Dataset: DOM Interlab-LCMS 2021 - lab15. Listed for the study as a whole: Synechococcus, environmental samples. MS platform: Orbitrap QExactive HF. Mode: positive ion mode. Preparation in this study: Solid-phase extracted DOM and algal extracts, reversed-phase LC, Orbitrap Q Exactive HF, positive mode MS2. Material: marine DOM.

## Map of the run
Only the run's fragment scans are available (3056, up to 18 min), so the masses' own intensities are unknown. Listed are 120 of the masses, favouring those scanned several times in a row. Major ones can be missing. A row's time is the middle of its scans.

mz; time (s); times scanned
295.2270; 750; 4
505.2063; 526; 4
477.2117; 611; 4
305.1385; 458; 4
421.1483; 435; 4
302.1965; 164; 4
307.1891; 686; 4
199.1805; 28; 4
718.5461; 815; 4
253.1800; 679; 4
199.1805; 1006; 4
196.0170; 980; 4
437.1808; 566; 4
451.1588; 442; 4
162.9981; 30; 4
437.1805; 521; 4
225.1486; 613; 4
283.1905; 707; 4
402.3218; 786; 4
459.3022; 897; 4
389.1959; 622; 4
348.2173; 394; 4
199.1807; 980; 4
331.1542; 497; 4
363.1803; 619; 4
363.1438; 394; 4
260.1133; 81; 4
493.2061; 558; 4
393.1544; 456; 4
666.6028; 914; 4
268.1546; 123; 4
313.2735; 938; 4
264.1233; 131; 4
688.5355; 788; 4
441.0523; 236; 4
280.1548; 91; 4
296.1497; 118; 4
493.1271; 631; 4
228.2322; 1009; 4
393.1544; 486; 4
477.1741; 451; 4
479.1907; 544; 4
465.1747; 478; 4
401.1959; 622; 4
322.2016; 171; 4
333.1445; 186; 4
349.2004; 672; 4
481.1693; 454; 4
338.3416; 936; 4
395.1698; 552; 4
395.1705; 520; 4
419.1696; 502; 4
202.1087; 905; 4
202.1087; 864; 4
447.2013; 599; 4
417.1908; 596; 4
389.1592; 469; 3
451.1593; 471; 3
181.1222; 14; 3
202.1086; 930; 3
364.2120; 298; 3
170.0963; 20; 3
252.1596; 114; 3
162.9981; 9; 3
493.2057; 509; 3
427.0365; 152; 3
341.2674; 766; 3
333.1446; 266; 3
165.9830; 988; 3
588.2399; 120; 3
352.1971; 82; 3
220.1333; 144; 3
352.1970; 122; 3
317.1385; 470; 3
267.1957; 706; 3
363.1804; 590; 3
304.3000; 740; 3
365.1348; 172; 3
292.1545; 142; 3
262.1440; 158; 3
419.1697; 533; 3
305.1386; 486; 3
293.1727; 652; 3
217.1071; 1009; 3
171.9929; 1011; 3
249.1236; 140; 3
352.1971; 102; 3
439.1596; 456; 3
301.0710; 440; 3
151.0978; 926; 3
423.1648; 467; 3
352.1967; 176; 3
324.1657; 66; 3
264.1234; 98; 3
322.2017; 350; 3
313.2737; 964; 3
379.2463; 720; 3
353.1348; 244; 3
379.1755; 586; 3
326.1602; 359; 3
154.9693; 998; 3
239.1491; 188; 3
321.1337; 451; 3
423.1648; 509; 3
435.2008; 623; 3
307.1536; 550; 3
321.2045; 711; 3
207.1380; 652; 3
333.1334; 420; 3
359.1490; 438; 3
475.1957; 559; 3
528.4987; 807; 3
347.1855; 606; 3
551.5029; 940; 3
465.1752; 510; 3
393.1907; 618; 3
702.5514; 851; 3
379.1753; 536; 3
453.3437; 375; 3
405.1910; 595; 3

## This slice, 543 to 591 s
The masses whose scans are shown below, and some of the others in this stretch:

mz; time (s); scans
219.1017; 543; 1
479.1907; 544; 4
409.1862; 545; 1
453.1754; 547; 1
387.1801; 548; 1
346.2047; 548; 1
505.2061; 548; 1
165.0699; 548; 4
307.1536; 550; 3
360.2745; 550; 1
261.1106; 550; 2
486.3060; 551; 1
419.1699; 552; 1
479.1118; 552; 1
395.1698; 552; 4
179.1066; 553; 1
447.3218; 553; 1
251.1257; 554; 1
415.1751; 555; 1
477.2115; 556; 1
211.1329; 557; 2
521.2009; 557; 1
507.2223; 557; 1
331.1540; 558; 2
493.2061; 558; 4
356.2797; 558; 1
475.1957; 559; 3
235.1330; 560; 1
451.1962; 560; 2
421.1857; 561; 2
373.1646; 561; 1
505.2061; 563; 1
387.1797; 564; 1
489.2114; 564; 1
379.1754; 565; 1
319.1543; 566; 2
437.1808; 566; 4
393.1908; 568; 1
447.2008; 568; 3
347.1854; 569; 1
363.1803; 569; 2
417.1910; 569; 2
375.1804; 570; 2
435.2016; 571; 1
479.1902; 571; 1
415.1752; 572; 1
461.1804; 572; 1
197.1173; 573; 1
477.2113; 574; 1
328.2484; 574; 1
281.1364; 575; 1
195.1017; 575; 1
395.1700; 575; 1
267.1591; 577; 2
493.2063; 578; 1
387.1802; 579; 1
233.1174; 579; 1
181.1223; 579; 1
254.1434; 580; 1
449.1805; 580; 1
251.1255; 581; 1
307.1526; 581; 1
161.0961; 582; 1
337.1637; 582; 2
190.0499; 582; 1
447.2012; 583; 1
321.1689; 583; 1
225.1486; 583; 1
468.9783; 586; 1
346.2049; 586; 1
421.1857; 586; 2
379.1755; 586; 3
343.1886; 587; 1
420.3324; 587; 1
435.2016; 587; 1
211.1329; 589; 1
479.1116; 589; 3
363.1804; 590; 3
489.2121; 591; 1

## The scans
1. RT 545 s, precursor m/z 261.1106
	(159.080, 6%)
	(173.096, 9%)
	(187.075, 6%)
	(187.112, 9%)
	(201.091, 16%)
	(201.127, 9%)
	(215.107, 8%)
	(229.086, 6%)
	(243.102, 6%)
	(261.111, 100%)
Mass differences fit CH4O to 229.086, CH2O2 to 215.107, C2H4O2 to 201.091, C2H2O3 to 187.112. Assigned product ions: 201.091 C13H13O2+, 187.112 C13H15O+, 173.096 C12H13O+, 159.080 C11H11O+. Tentative composition C13H18NaO4+.

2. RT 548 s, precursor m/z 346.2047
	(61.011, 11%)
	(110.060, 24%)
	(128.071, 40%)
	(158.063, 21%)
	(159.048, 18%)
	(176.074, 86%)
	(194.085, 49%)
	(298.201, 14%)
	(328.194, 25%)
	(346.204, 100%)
Fragment formulas: 328.194 C17H30NO3S+, 194.085 C7H16NO3S+, 176.074 C7H14NO2S+, 158.063 C7H12NOS+, 128.071 C6H10NO2+, 110.060 C6H8NO+. Tentative composition C17H32NO4S+.

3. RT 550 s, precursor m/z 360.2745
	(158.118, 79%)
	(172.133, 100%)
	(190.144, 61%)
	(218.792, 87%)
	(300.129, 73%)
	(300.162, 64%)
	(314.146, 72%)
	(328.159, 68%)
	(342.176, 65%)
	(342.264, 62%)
Mass differences fit H2O to 342.264. Assigned ions: 342.264 C19H36NO4+, 190.144 C9H20NO3+, 172.133 C9H18NO2+, 158.118 C8H16NO2+. Likely formula C19H37NO5 ([M+H]+, ion C19H38NO5+).

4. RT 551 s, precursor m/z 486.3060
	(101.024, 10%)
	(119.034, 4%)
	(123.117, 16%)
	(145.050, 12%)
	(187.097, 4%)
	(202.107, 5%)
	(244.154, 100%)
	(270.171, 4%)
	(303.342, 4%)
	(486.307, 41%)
Fragment formulas: 244.154 C12H22NO4+, 145.050 C6H9O4+, 123.117 C9H15+. Tentative composition C25H44NO8+.
Structure candidates for C25H43NO8 [M+H]+, most likely first:
- CC(C)OC(=O)CCC(=O)OCCN1C(C)(C)CC(OC(=O)CCC(=O)OC(C)C)CC1(C)C (in silico): 0.11
- not listed: 0.89

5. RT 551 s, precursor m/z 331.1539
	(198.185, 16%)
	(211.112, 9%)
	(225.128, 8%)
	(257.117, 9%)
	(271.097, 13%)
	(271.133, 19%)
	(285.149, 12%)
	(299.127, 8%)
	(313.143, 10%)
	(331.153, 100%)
Mass differences fit CH2O2 to 285.149, C2H4O2 to 271.133.

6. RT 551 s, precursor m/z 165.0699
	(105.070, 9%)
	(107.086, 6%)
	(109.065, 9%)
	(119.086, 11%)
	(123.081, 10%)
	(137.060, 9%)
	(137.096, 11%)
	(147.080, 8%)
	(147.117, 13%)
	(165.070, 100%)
Unknown.

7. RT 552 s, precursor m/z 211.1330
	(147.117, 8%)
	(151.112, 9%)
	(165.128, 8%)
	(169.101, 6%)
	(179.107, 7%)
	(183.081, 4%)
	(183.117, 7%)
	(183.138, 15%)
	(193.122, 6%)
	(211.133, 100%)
The ion is C12H19O3+.

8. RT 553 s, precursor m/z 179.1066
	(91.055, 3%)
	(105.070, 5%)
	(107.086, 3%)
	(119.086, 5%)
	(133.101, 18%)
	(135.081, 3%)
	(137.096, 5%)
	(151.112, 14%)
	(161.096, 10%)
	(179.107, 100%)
Fragment formulas: 161.096 C11H13O+, 151.112 C10H15O+, 133.101 C10H13+, 105.070 C8H9+. The ion is C11H15O2+.

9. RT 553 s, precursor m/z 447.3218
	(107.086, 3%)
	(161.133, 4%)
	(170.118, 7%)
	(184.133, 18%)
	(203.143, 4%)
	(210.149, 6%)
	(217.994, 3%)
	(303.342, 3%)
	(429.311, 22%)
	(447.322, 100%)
Assigned ions: 429.311 C26H41N2O3+, 184.133 C10H18NO2+, 170.118 C9H16NO2+. The ion is C26H43N2O4+.

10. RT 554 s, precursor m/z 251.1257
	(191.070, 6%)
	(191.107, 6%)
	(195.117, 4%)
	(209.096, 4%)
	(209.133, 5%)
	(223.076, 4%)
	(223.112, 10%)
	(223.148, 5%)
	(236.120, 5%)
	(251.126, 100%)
Likely formula C12H20O4 ([M+Na]+, ion C12H20NaO4+).

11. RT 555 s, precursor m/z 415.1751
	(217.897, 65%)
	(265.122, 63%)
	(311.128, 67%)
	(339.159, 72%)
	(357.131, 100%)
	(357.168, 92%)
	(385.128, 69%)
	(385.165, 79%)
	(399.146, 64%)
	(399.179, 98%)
Mass differences fit CH2O to 385.165. Peaks explained: 399.146 C22H23O7+, 385.165 C22H25O6+, 339.159 C21H23O4+, 311.128 C19H19O4+. Tentative composition C23H27O7+.

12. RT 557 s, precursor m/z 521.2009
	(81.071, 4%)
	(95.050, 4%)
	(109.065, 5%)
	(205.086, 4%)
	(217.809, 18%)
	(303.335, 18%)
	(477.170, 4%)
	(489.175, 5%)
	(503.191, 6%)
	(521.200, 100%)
Mass differences fit H2O to 503.191. Fragments with one fitting formula: 109.065 C7H9O+, 95.050 C6H7O+, 81.071 C6H9+.

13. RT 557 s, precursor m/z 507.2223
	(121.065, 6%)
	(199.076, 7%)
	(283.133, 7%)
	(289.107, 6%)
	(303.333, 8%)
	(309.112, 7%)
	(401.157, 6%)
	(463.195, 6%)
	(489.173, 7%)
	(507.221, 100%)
Fragments: 283.133 C18H19O3+, 199.076 C13H11O2+, 121.065 C8H9O+. Tentative composition C26H35O10+.

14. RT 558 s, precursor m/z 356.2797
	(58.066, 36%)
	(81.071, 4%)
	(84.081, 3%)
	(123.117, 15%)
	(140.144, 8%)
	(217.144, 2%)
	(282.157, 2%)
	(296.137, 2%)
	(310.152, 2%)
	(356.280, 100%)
Assigned ions: 123.117 C9H15+, 58.066 C3H8N+. Likely formula C20H37NO4 ([M+H]+, ion C20H38NO4+). Class: Fatty Acyls.
Structure candidates for C20H37NO4 [M+H]+, most likely first:
- COC(=O)CCCCCCCCC(=O)OC1CC(C)(C)NC(C)(C)C1 (in silico): 0.18
- CC1(C)CC(OC(=O)CCCCCCCCCC(=O)O)CC(C)(C)N1 (in silico): 0.03
- not listed: 0.79

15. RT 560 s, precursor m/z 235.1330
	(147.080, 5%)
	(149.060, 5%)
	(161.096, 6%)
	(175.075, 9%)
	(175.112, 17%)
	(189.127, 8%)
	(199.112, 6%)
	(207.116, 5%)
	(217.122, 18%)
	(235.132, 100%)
Fragments: 217.122 C14H17O2+, 189.127 C13H17O+, 175.112 C12H15O+, 175.075 C11H11O2+. The ion is C14H19O3+.

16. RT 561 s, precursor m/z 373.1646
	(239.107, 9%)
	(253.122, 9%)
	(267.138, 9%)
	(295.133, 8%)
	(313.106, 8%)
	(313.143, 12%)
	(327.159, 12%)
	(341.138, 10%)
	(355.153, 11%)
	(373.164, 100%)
Assigned product ions: 295.133 C19H19O3+, 267.138 C18H19O2+, 239.107 C16H15O2+. Tentative composition C21H25O6+.

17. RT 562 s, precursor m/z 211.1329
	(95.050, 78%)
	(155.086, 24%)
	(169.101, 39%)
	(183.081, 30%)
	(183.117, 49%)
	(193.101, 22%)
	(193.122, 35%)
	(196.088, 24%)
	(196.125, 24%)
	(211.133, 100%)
Mass differences fit H2O to 193.122. Fragments: 193.122 C12H17O2+, 95.050 C6H7O+. Likely formula C12H18O3 ([M+H]+, ion C12H19O3+).

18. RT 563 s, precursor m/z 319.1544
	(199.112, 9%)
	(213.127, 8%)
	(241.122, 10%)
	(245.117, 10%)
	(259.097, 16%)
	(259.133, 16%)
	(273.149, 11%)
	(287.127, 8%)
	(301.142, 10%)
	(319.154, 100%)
Fragments: 259.133 C16H19O3+, 259.097 C15H15O4+. The ion is C18H23O5+.

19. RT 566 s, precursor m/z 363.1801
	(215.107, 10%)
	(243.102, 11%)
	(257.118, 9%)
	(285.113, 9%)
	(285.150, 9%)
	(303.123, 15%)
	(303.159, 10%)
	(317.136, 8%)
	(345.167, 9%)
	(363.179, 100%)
Mass differences fit C2H4O2 to 303.159. Fragments: 303.159 C18H23O4+, 303.123 C17H19O5+, 243.102 C15H15O3+, 215.107 C14H15O2+. Likely formula C20H26O6 ([M+H]+, ion C20H27O6+).

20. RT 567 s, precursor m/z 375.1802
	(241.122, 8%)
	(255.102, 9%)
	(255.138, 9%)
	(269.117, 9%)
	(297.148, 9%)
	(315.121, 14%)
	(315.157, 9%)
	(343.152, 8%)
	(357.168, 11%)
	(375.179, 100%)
The ion is C21H27O6+. This scan alone may not settle the call.

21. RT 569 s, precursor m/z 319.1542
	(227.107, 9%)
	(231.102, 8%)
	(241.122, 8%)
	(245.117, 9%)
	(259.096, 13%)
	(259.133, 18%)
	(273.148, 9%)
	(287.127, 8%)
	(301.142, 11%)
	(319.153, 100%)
Mass differences fit CH2O2 to 273.148, C2H4O2 to 259.133. Peaks explained: 273.148 C17H21O3+, 259.133 C16H19O3+, 259.096 C15H15O4+, 245.117 C15H17O3+, 231.102 C14H15O3+, 227.107 C15H15O2+. Likely formula C18H22O5 ([M+H]+, ion C18H23O5+).

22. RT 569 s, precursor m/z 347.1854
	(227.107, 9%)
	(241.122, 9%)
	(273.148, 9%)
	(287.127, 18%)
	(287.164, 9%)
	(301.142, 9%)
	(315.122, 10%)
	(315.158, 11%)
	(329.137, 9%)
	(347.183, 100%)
Mass differences fit C2H4O2 to 287.164.

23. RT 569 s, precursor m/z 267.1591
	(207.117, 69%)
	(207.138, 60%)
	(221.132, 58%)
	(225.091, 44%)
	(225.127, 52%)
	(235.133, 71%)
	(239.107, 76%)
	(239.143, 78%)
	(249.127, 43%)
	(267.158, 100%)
Mass differences fit CH4O to 235.133, C2H4O2 to 207.138. Tentative composition C15H23O4+. Another ion of the same compound would help confirm this.

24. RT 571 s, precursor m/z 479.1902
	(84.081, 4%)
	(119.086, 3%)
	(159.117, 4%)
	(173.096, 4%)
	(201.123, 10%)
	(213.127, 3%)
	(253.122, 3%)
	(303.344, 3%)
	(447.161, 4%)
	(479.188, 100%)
Fragments with one fitting formula: 159.117 C12H15+, 119.086 C9H11+, 84.081 C5H10N+.

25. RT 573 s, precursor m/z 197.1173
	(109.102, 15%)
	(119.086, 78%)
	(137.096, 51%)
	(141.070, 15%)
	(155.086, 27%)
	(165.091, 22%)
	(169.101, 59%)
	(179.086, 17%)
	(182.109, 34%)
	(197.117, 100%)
Fragments: 137.096 C9H13O+, 119.086 C9H11+. The ion is C11H17O3+.

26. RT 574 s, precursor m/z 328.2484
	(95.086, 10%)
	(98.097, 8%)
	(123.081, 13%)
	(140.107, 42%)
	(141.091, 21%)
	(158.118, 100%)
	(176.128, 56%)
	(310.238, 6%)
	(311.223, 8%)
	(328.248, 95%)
Assigned product ions: 176.128 C8H18NO3+, 158.118 C8H16NO2+, 140.107 C8H14NO+. C18H33NO4, [M+H]+: CC(C)CC1NC(=O)CCCCCCCC(C)OC(=O)CC1O or an isomer (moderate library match).

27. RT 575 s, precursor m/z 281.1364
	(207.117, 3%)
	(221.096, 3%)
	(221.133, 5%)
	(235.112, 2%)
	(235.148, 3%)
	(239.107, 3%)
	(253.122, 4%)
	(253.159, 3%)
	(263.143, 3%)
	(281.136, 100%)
No annotation.

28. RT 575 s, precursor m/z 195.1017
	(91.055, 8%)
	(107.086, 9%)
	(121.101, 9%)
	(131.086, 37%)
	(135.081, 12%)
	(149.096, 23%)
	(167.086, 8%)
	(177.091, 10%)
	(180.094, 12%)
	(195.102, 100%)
Peaks explained: 149.096 C10H13O+, 135.081 C9H11O+, 131.086 C10H11+. The ion is C11H15O3+.

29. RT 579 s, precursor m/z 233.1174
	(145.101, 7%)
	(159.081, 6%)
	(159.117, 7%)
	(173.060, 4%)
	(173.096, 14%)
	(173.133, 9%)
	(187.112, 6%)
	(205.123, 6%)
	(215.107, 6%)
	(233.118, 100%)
Assigned ions: 173.096 C12H13O+, 159.117 C12H15+. The ion is C14H17O3+.

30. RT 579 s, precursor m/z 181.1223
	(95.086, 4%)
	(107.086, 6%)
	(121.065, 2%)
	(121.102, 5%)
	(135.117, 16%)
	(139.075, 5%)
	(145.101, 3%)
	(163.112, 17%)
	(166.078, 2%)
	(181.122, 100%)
Assigned ions: 163.112 C11H15O+, 135.117 C10H15+. [M+H]+ of Dihydroactinidiolide (C11H16O2); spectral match. CC1(C)CCCC2(C)OC(=O)C=C12. Compound class: Benzofurans.

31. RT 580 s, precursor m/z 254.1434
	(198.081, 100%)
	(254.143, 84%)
Mass differences fit C4H8 to 198.081. Likely Irgarol, CSc1nc(NC2CC2)nc(NC(C)(C)C)n1 (C11H19N5S, [M+H]+). Class: Triazines.
Structure candidates for C11H19N5S [M+H]+, most likely first:
- Irgarol, CSc1nc(NC2CC2)nc(NC(C)(C)C)n1: 0.73
- not listed: 0.27

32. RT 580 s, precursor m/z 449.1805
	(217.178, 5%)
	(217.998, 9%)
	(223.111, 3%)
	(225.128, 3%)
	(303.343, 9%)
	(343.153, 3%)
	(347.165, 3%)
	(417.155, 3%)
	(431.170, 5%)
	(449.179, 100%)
Mass differences fit CH4O to 417.155.

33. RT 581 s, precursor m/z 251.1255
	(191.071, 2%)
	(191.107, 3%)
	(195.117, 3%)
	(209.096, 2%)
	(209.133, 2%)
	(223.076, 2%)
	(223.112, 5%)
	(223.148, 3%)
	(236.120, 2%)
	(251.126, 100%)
Likely formula C12H20O4 ([M+Na]+, ion C12H20NaO4+).

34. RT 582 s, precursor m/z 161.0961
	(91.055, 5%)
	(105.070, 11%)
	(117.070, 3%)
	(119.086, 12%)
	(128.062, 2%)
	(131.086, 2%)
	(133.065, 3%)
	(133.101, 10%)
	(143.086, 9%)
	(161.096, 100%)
Peaks explained: 133.101 C10H13+, 119.086 C9H11+, 105.070 C8H9+. The ion is C11H13O+.

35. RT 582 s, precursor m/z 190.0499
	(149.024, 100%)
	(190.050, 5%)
Tentative composition C10H8NO3+. This spectrum alone may not be enough to confirm it.

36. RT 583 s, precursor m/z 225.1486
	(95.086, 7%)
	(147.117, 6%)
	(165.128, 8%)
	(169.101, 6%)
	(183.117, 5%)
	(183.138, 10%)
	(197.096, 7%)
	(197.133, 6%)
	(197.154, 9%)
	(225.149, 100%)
Fragment formulas: 197.154 C12H21O2+, 183.138 C11H19O2+, 165.128 C11H17O+, 95.086 C7H11+. The ion is C13H21O3+.

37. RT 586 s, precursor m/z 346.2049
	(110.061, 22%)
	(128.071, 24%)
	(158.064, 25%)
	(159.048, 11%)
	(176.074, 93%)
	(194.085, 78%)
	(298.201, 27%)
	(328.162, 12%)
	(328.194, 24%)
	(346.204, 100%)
Assigned ions: 194.085 C7H16NO3S+, 176.074 C7H14NO2S+. C17H32NO4S+ fits the precursor's mass; [M+H]+ of C17H31NO4S. Structure not assigned.

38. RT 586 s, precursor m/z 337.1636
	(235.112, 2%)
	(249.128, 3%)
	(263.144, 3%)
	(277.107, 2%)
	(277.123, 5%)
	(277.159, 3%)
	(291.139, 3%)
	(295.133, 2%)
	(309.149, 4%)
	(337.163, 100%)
No annotation.

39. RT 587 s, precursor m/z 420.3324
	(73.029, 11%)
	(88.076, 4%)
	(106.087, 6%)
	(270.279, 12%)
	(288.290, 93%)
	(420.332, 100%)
Fragment formulas: 288.290 C17H38NO2+, 270.279 C17H36NO+. Tentative composition C22H46NO6+.

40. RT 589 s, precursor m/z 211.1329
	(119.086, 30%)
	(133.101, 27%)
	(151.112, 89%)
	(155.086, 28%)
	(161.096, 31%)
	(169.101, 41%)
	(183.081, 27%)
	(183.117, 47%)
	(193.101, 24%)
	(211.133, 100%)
Mass differences fit C2H4O2 to 151.112. Likely formula C12H18O3 ([M+H]+, ion C12H19O3+). This scan alone may not settle the call.

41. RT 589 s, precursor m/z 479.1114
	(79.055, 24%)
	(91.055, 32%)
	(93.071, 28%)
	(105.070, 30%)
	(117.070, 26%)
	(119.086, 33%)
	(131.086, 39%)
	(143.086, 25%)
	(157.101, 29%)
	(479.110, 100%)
Fragments with one fitting formula: 157.101 C12H13+, 131.086 C10H11+, 119.086 C9H11+, 105.070 C8H9+, 91.055 C7H7+. Candidate ion formulas, none certain: C29H19O7+ 0.22.

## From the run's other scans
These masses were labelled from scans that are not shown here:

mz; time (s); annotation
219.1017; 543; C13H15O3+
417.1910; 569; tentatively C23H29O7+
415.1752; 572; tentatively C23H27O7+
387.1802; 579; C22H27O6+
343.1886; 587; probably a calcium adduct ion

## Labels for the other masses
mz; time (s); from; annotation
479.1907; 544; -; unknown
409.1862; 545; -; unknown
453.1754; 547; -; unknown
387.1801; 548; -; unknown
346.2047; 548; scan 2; tentatively C17H32NO4S+
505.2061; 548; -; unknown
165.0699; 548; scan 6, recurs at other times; unknown (perhaps background, or a peak's tail)
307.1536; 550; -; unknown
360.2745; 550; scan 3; probably C19H37NO5 [M+H]+
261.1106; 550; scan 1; tentatively C13H18NaO4+
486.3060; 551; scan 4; tentatively C25H44NO8+
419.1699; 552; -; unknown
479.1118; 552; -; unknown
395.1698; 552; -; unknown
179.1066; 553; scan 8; C11H15O2+
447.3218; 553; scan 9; C26H43N2O4+
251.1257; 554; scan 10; probably C12H20O4 [M+Na]+
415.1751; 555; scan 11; tentatively C23H27O7+
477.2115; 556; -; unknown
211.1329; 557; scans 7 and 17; probably C12H18O3 [M+H]+
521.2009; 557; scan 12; unknown
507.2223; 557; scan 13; tentatively C26H35O10+
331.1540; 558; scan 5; unknown
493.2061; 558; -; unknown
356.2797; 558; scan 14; probably C20H37NO4 [M+H]+
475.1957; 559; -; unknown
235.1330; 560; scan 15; C14H19O3+
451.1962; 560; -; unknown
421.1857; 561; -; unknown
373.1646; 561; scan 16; tentatively C21H25O6+
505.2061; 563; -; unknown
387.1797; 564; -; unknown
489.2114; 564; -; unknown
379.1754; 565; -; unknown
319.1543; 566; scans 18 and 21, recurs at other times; probably C18H22O5 [M+H]+ (perhaps background, or a peak's tail)
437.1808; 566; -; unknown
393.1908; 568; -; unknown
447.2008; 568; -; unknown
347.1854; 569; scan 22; unknown
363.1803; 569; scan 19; probably C20H26O6 [M+H]+
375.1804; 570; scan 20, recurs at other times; probably C21H27O6+ (perhaps background, or a peak's tail)
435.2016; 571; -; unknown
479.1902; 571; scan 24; unknown
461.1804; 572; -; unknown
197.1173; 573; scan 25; C11H17O3+
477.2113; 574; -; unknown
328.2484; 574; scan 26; tentatively CC(C)CC1NC(=O)CCCCCCCC(C)OC(=O)CC1O or an isomer, C18H33NO4 [M+H]+
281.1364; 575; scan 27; unknown
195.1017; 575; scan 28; C11H15O3+
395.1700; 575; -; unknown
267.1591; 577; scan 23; tentatively C15H23O4+
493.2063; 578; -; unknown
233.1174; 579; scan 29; C14H17O3+
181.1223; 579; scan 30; putatively Dihydroactinidiolide, C11H16O2 [M+H]+
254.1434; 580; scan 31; likely Irgarol, C11H19N5S [M+H]+
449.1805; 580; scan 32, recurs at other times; unknown (perhaps background, or a peak's tail)
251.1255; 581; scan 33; probably C12H20O4 [M+Na]+
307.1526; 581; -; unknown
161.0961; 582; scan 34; C11H13O+
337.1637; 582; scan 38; unknown
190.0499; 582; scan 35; tentatively C10H8NO3+
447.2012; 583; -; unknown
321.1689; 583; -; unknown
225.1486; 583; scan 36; C13H21O3+
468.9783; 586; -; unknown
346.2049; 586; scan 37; probably C17H31NO4S [M+H]+
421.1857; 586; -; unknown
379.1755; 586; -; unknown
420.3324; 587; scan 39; tentatively C22H46NO6+
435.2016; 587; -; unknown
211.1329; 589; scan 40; probably C12H18O3 [M+H]+
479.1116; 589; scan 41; unknown
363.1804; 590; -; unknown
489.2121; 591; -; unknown